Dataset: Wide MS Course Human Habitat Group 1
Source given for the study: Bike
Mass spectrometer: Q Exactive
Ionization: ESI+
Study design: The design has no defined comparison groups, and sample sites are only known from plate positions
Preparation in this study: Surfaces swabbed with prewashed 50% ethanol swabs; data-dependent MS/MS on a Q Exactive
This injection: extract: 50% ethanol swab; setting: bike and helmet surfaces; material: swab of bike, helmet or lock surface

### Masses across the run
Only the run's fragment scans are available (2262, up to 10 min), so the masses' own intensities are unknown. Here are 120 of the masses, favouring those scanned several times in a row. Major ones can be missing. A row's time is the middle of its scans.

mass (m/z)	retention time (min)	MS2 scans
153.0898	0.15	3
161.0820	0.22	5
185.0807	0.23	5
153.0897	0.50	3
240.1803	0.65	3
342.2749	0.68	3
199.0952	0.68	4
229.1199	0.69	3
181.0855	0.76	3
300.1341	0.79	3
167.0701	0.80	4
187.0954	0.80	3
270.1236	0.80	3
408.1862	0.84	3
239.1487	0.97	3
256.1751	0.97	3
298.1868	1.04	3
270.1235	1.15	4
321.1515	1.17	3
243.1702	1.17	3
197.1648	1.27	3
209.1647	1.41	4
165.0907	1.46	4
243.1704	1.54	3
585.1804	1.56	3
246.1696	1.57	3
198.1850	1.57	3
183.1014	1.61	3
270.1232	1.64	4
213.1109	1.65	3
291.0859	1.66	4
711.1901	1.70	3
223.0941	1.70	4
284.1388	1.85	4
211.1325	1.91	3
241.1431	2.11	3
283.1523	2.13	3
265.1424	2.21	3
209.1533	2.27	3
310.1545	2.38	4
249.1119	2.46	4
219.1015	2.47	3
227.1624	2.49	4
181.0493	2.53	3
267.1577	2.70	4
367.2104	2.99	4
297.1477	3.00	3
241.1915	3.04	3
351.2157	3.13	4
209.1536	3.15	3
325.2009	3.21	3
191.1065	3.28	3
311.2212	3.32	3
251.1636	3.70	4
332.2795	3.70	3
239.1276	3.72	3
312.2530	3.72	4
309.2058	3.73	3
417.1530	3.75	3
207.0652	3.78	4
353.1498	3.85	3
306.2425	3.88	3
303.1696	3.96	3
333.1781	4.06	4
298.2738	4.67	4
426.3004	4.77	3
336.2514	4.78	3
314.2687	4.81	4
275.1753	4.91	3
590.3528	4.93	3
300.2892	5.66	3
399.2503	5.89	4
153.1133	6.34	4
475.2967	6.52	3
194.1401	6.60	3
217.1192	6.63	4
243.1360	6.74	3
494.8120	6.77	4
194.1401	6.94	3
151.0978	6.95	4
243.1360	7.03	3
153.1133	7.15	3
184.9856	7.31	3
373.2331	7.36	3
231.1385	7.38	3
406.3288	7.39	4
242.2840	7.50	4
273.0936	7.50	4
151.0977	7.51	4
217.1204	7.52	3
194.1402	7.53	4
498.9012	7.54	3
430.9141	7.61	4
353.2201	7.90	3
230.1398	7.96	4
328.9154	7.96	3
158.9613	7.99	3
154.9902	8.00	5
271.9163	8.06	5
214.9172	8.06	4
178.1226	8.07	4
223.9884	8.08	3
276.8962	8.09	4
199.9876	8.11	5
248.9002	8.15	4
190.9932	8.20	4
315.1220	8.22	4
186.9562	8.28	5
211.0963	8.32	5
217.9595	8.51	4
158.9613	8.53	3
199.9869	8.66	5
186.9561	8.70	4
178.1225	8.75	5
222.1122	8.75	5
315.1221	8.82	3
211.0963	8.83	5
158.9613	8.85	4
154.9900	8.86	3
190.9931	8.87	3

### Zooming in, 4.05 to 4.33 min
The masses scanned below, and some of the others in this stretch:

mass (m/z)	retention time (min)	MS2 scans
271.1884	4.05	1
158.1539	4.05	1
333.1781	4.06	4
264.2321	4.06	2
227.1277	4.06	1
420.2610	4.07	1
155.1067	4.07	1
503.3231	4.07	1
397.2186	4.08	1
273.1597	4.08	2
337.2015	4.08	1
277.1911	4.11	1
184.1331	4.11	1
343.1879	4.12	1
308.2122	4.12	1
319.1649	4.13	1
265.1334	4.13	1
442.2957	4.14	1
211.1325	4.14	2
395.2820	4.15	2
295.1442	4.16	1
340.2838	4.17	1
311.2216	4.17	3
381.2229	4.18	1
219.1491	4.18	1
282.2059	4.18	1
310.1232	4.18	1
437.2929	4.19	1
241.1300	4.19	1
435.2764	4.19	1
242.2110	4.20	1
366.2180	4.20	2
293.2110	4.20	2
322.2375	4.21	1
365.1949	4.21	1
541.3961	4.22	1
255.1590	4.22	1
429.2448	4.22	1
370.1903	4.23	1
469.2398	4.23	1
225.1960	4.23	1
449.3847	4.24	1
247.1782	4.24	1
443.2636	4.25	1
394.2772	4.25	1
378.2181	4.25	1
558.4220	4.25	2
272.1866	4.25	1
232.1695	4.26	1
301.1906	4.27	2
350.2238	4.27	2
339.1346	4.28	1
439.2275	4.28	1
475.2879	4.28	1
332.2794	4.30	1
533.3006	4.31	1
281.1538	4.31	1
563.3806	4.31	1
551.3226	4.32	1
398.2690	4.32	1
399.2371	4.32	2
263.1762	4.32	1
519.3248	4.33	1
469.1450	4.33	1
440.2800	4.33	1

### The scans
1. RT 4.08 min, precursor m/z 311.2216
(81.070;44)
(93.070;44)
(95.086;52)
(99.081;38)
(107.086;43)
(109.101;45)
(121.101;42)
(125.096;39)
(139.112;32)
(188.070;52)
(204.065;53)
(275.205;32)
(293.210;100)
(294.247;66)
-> Composition C18H31O4+; not identified further. Confidence 0.99.
Peak assignments:
- 293.210 = C18H29O3+
- 139.112 = C9H15O+
- 125.096 = C8H13O+
- 121.101 = C9H13+
- 109.101 = C8H13+
- 107.086 = C8H11+
- 99.081 = C6H11O+
- 95.086 = C7H11+
- 93.070 = C7H9+
- 81.070 = C6H9+

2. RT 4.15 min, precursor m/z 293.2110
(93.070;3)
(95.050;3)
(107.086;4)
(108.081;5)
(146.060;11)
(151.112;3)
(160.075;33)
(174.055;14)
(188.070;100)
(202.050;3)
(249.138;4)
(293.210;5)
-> Composition C18H29O3+; not identified further. This scan alone may not settle the call. Some main peaks are unassigned, so the spectrum may be mixed.

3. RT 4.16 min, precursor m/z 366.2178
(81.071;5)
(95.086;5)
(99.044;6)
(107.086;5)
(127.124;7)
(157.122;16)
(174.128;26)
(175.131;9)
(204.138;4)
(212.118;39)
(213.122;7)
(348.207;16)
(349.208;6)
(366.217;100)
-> Best ion formula, uncertain: C22H28N3O2+. Confidence 0.64.
Peak assignments:
- 366.217 = C22H28N3O2+ (precursor)
- 348.207 = C22H26N3O+
- 212.118 = C13H14N3+
- 204.138 = C13H18NO+
- 174.128 = C12H16N+
- 157.122 = C9H17O2+
- 107.086 = C8H11+
- 99.044 = C5H7O2+
- 95.086 = C7H11+

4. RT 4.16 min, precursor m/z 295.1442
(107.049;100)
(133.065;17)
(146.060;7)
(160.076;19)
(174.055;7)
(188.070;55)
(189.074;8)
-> Ion C18H19N2O2+, likely [M+H]+ of C18H18N2O2; structure open. Confidence 0.90.
Peak assignments:
- 188.070 = C11H10NO2+
- 174.055 = C10H8NO2+
- 160.076 = C10H10NO+
- 146.060 = C9H8NO+
- 133.065 = C9H9O+
- 107.049 = C7H7O+

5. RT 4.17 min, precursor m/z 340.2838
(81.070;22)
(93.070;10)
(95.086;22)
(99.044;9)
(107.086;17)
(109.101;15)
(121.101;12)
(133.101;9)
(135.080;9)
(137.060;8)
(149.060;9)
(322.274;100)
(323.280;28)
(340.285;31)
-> Composition C20H38NO3+; not identified further. Confidence 1.00.
Peak assignments:
- 340.285 = C20H38NO3+ (precursor)
- 322.274 = C20H36NO2+
- 149.060 = C9H9O2+
- 137.060 = C8H9O2+
- 135.080 = C9H11O+
- 133.101 = C10H13+
- 121.101 = C9H13+
- 109.101 = C8H13+
- 107.086 = C8H11+
- 99.044 = C5H7O2+
- 95.086 = C7H11+
- 93.070 = C7H9+
- 81.070 = C6H9+

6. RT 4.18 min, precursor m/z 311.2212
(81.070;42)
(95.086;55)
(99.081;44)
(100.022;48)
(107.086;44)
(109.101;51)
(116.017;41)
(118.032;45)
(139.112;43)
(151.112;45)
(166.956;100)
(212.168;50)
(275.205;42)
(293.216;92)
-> Best ion formula, uncertain: C18H31O4+. Confidence 0.59.
Peak assignments:
- 151.112 = C10H15O+
- 139.112 = C9H15O+
- 109.101 = C8H13+
- 107.086 = C8H11+
- 99.081 = C6H11O+
- 95.086 = C7H11+
- 81.070 = C6H9+

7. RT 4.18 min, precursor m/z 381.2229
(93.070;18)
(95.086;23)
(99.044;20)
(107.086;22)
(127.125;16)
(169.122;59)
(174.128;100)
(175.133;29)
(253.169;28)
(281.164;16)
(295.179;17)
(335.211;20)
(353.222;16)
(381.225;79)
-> Fragments with one fitting formula: 174.128 C12H16N+, 107.086 C8H11+, 99.044 C5H7O2+, 95.086 C7H11+, 93.070 C7H9+. Ranked ion formulas (unconfirmed): C16H33N2O8+ 0.22.

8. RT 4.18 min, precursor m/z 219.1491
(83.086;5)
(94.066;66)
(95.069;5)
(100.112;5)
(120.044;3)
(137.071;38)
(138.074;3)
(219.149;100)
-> Composition C13H19N2O+; not identified further. Confidence 1.00.
Peak assignments:
- 219.149 = C13H19N2O+ (precursor)
- 137.071 = C7H9N2O+
- 120.044 = C7H6NO+
- 100.112 = C6H14N+
- 94.066 = C6H8N+
- 83.086 = C6H11+

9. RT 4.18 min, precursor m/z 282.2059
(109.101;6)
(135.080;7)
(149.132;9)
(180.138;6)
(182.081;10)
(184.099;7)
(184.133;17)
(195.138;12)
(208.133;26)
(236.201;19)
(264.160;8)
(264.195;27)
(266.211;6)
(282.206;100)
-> Ion C16H28NO3+, likely [M+H]+ of C16H27NO3; structure open. Confidence 0.84.
Peak assignments:
- 282.206 = C16H28NO3+ (precursor)
- 264.195 = C16H26NO2+
- 236.201 = C15H26NO+
- 208.133 = C12H18NO2+
- 195.138 = C12H19O2+
- 184.133 = C10H18NO2+
- 182.081 = C9H12NO3+
- 180.138 = C11H18NO+
- 149.132 = C11H17+
- 135.080 = C9H11O+
- 109.101 = C8H13+

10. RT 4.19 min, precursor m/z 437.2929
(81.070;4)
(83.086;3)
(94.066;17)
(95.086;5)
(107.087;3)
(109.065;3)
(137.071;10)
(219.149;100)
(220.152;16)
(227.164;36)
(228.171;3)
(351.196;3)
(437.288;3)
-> Possibly a dimer of the ion at 219.149. Fragments with one fitting formula: 137.071 C7H9N2O+, 94.066 C6H8N+.

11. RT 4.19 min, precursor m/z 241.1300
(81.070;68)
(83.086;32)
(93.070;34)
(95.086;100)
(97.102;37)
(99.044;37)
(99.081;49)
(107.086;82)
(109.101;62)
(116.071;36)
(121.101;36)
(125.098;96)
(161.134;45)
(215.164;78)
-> Fragments with one fitting formula: 121.101 C9H13+, 116.071 C5H10NO2+, 109.101 C8H13+, 107.086 C8H11+, 99.081 C6H11O+, 97.102 C7H13+, 95.086 C7H11+, 93.070 C7H9+, 83.086 C6H11+, 81.070 C6H9+.

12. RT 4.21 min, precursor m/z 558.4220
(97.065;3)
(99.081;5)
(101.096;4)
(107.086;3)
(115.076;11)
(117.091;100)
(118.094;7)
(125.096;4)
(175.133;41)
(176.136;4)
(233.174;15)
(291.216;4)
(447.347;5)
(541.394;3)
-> [M+NH4]+ of C27H56O10; best candidate, uncertain: PPG (9), CC(O)COC(C)COC(C)COC(C)COC(C)COC(C)COC(C)COC(C)COC(C)CO. Confidence 0.65.
Candidates for C27H56O10 [M+NH4]+, with the chance of each:
- 0.65 PPG (9), CC(O)COC(C)COC(C)COC(C)COC(C)COC(C)COC(C)COC(C)COC(C)CO
- 0.35 not listed
Peak assignments:
- 233.174 = C12H25O4+
- 175.133 = C9H19O3+
- 117.091 = C6H13O2+
- 115.076 = C6H11O2+
- 99.081 = C6H11O+

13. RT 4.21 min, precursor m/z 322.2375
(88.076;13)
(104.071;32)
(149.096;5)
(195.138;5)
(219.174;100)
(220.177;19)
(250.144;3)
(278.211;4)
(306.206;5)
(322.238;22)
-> Composition C19H32NO3+; not identified further. Confidence 0.98.
Peak assignments:
- 322.238 = C19H32NO3+ (precursor)
- 306.206 = C18H28NO3+
- 219.174 = C15H23O+
- 195.138 = C12H19O2+
- 149.096 = C10H13O+

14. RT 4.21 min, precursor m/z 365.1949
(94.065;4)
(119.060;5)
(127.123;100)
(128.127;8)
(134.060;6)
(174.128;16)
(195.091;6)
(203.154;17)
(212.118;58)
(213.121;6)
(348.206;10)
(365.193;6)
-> Fragments with one fitting formula: 174.128 C12H16N+, 127.123 C7H15N2+.

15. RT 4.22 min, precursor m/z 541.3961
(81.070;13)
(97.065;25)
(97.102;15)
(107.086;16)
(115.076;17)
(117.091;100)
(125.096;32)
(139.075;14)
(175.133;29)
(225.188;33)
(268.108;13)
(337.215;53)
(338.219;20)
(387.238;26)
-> Comes out with scan 12, and the two masses fit one molecule, C27H56O10, as [M+NH4]+ there and [M+H]+ here. The ion is then C27H57O10+.
Peak assignments:
- 175.133 = C9H19O3+
- 139.075 = C8H11O2+
- 125.096 = C8H13O+
- 117.091 = C6H13O2+
- 115.076 = C6H11O2+
- 107.086 = C8H11+
- 97.102 = C7H13+
- 97.065 = C6H9O+
- 81.070 = C6H9+

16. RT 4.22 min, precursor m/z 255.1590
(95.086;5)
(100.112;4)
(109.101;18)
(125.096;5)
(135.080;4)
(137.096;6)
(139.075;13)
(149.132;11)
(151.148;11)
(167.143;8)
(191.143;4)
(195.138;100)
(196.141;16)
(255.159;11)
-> Ion C14H23O4+, likely [M+H]+ of C14H22O4; structure open. Confidence 0.90.
Peak assignments:
- 255.159 = C14H23O4+ (precursor)
- 195.138 = C12H19O2+
- 191.143 = C13H19O+
- 167.143 = C11H19O+
- 151.148 = C11H19+
- 149.132 = C11H17+
- 139.075 = C8H11O2+
- 137.096 = C9H13O+
- 125.096 = C8H13O+
- 109.101 = C8H13+
- 95.086 = C7H11+

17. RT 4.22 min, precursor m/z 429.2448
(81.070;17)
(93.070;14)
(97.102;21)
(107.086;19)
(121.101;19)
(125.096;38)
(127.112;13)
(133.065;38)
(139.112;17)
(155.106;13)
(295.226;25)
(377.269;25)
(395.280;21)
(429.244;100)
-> Fragments with one fitting formula: 127.112 C8H15O+, 125.096 C8H13O+, 121.101 C9H13+, 107.086 C8H11+, 97.102 C7H13+, 93.070 C7H9+, 81.070 C6H9+. Ranked ion formulas (unconfirmed): C26H37O3S+ 0.18.

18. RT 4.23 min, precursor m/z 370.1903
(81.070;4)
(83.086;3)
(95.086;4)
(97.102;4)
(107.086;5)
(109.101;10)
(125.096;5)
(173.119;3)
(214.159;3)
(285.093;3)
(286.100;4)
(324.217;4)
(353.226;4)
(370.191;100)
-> Fragments with one fitting formula: 125.096 C8H13O+, 109.101 C8H13+, 107.086 C8H11+, 97.102 C7H13+, 95.086 C7H11+, 83.086 C6H11+, 81.070 C6H9+. Ranked ion formulas (unconfirmed): C24H24N3O+ 0.39.

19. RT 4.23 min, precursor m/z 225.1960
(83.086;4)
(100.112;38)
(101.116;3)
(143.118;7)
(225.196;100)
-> Best structure, with high confidence: Dicyclohexylurea, O=C(NC1CCCCC1)NC1CCCCC1 (C13H24N2O, [M+H]+). Confidence 0.98.
Candidates for C13H24N2O [M+H]+, with the chance of each:
- 0.98 Dicyclohexylurea, O=C(NC1CCCCC1)NC1CCCCC1
- 0.02 not listed
Peak assignments:
- 225.196 = C13H25N2O+ (precursor)
- 143.118 = C7H15N2O+ (piece *NC(=O)NC1CCCCC1)
- 100.112 = C6H14N+ (piece *NC1CCCCC1)
- 83.086 = C6H11+ (piece *C1CCCCC1)

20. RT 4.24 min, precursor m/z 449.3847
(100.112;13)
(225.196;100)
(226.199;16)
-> Appears at about the same time as scan 19, and together they fit one molecule, C13H24N2O, as [M+H]+ there and [2M+H]+ here. That would make the ion C26H49N4O2+.
Peak assignments:
- 225.196 = C13H25N2O+
- 100.112 = C6H14N+

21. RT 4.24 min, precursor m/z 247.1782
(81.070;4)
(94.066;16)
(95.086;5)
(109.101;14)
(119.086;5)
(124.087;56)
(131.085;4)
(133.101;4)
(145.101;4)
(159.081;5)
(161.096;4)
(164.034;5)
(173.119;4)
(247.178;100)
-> Comes out with scan 19, and the two masses fit one molecule, C13H24N2O, as [M+H]+ there and [M+Na]+ here. The ion is then C13H24N2NaO+.

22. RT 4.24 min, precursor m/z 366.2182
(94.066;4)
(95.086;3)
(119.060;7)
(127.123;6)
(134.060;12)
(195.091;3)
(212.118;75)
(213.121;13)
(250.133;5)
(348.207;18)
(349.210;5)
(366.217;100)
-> Ion C22H28N3O2+, likely [M+H]+ of C22H27N3O2; structure open. Confidence 0.88.
Peak assignments:
- 366.217 = C22H28N3O2+ (precursor)
- 348.207 = C22H26N3O+
- 250.133 = C16H16N3+
- 212.118 = C13H14N3+
- 195.091 = C13H11N2+
- 134.060 = C8H8NO+
- 127.123 = C7H15N2+
- 119.060 = C7H7N2+
- 95.086 = C7H11+
- 94.066 = C6H8N+

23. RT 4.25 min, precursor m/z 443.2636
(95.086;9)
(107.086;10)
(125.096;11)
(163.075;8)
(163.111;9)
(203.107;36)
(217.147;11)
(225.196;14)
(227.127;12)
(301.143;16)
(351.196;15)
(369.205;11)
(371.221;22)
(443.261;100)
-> Best ion formula, uncertain: C23H39O8+. Confidence 0.77.
Peak assignments:
- 443.261 = C23H39O8+ (precursor)
- 371.221 = C23H31O4+
- 227.127 = C12H19O4+
- 203.107 = C13H15O2+
- 163.111 = C11H15O+
- 163.075 = C10H11O2+
- 125.096 = C8H13O+
- 107.086 = C8H11+
- 95.086 = C7H11+

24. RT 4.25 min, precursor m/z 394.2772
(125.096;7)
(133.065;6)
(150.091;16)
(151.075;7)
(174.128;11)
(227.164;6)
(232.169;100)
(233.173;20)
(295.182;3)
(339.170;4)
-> Fragments with one fitting formula: 174.128 C12H16N+, 150.091 C9H12NO+, 125.096 C8H13O+.

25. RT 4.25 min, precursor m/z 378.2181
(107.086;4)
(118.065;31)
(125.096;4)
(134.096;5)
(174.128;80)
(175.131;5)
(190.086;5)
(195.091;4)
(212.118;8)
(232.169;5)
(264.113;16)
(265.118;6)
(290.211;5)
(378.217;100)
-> Fragments with one fitting formula: 174.128 C12H16N+, 134.096 C9H12N+, 125.096 C8H13O+, 118.065 C8H8N+. Ranked ion formulas (unconfirmed): C23H28N3O2+ 0.18.

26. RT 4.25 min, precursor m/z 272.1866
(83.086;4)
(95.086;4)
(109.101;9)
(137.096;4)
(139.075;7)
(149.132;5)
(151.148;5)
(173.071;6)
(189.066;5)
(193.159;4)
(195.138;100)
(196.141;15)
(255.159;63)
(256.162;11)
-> Comes out with scan 16, and together they fit one molecule, C14H22O4, as [M+H]+ there and [M+NH4]+ here. So this ion is probably C14H26NO4+.
Candidates for C14H22O4 [M+NH4]+, with the chance of each:
- 0.17 CCC1(C(C)C)OC(=O)C(=C(C)OC(C)=O)C1C
- 0.06 CC(C)(C)CC(C)(C)C1=CC(=O)OC1CC(=O)O
- 0.05 CCC1(CC)OC(=O)C(=C(C)OC(C)=O)C1(C)C
- 0.72 not listed
Peak assignments:
- 255.159 = C14H23O4+
- 195.138 = C12H19O2+
- 151.148 = C11H19+
- 149.132 = C11H17+
- 139.075 = C8H11O2+
- 109.101 = C8H13+
- 95.086 = C7H11+
- 83.086 = C6H11+

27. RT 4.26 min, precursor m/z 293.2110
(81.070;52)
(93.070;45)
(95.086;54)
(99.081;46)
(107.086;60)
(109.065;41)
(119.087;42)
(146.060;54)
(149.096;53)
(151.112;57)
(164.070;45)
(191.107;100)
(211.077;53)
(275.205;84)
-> Fragments with one fitting formula: 151.112 C10H15O+, 149.096 C10H13O+, 109.065 C7H9O+, 107.086 C8H11+, 99.081 C6H11O+, 95.086 C7H11+, 93.070 C7H9+, 81.070 C6H9+.

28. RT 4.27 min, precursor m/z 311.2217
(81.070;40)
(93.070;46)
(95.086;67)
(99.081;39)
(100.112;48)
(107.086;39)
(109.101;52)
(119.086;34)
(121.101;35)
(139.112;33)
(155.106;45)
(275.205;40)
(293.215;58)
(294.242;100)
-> Composition C18H31O4+; not identified further. Confidence 0.99.
Peak assignments:
- 155.106 = C9H15O2+
- 139.112 = C9H15O+
- 121.101 = C9H13+
- 119.086 = C9H11+
- 109.101 = C8H13+
- 107.086 = C8H11+
- 99.081 = C6H11O+
- 95.086 = C7H11+
- 93.070 = C7H9+
- 81.070 = C6H9+

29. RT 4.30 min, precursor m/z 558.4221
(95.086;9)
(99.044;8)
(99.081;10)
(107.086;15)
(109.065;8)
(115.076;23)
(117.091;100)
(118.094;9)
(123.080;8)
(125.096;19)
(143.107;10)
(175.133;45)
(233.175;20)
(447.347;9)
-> [M+NH4]+ of C27H56O10, probably PPG (9), CC(O)COC(C)COC(C)COC(C)COC(C)COC(C)COC(C)COC(C)COC(C)CO. This scan alone may not settle the call. Confidence 0.74.
Candidates for C27H56O10 [M+NH4]+, with the chance of each:
- 0.74 PPG (9), CC(O)COC(C)COC(C)COC(C)COC(C)COC(C)COC(C)COC(C)COC(C)CO
- 0.26 not listed
Peak assignments:
- 233.175 = C12H25O4+
- 175.133 = C9H19O3+
- 143.107 = C8H15O2+
- 125.096 = C8H13O+
- 123.080 = C8H11O+
- 117.091 = C6H13O2+
- 115.076 = C6H11O2+
- 109.065 = C7H9O+
- 107.086 = C8H11+
- 99.081 = C6H11O+
- 99.044 = C5H7O2+
- 95.086 = C7H11+

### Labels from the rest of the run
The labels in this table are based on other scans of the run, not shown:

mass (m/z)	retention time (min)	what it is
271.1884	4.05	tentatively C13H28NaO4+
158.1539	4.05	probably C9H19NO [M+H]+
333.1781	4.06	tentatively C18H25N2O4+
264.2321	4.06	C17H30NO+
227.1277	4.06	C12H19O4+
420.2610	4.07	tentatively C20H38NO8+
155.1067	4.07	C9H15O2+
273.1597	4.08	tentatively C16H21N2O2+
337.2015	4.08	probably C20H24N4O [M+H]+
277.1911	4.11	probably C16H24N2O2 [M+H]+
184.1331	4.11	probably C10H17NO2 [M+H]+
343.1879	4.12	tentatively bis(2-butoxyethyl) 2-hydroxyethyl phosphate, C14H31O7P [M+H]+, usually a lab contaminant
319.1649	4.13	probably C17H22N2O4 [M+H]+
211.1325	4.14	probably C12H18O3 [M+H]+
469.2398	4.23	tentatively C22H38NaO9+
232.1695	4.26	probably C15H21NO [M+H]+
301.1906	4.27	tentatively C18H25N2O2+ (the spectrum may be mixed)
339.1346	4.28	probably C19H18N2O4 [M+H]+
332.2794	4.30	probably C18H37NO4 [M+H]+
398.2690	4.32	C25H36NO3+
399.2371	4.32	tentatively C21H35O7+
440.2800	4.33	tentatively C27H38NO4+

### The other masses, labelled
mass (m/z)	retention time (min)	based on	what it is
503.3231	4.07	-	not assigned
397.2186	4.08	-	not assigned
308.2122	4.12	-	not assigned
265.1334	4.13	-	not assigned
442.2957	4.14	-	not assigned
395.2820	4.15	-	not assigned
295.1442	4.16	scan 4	probably C18H18N2O2 [M+H]+
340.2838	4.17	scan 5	C20H38NO3+
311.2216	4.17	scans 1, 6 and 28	C18H31O4+
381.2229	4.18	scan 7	not assigned
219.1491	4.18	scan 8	C13H19N2O+
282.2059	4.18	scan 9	probably C16H27NO3 [M+H]+
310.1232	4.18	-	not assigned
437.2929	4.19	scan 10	not assigned
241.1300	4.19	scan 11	not assigned
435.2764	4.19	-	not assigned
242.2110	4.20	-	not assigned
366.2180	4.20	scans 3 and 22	probably C22H27N3O2 [M+H]+
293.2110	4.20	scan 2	probably C18H29O3+ (the spectrum may be mixed)
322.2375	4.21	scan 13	C19H32NO3+
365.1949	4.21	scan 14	not assigned
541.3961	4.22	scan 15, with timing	probably [M+H]+ of the molecule that gives 558.4220 (likely PPG (9)), usually a lab contaminant
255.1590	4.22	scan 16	probably C14H22O4 [M+H]+
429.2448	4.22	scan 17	not assigned
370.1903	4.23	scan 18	not assigned
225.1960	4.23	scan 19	Dicyclohexylurea, C13H24N2O [M+H]+, usually a lab contaminant
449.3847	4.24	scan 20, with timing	probably [2M+H]+ of the molecule that gives 225.1960 (Dicyclohexylurea), usually a lab contaminant
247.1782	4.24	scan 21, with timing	probably [M+Na]+ of the molecule that gives 225.1960 (Dicyclohexylurea), usually a lab contaminant
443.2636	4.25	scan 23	tentatively C23H39O8+
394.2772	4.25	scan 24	not assigned
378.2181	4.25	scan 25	not assigned
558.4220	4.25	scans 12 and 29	likely PPG (9), C27H56O10 [M+NH4]+, usually a lab contaminant
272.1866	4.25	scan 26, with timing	probably [M+NH4]+ of the molecule that gives 255.1590 (C14H22O4)
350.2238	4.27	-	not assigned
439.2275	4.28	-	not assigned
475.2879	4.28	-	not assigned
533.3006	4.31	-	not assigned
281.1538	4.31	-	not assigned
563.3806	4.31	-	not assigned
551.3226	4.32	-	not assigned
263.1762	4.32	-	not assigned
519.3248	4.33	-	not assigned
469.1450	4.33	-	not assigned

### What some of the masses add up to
- At 4.22 min, 2 masses probably come from one molecule, C14H22O4: 255.1590 [M+H]+ and 272.1866 [M+NH4]+.
- At 4.23 min, 3 masses probably come from one molecule, Dicyclohexylurea (C13H24N2O), usually a lab contaminant: 225.1960 [M+H]+, 247.1782 [M+Na]+ and 449.3847 [2M+H]+.
- At 4.25 min, 2 masses probably come from one molecule, likely PPG (9) (C27H56O10), usually a lab contaminant: 558.4220 [M+NH4]+ and 541.3961 [M+H]+.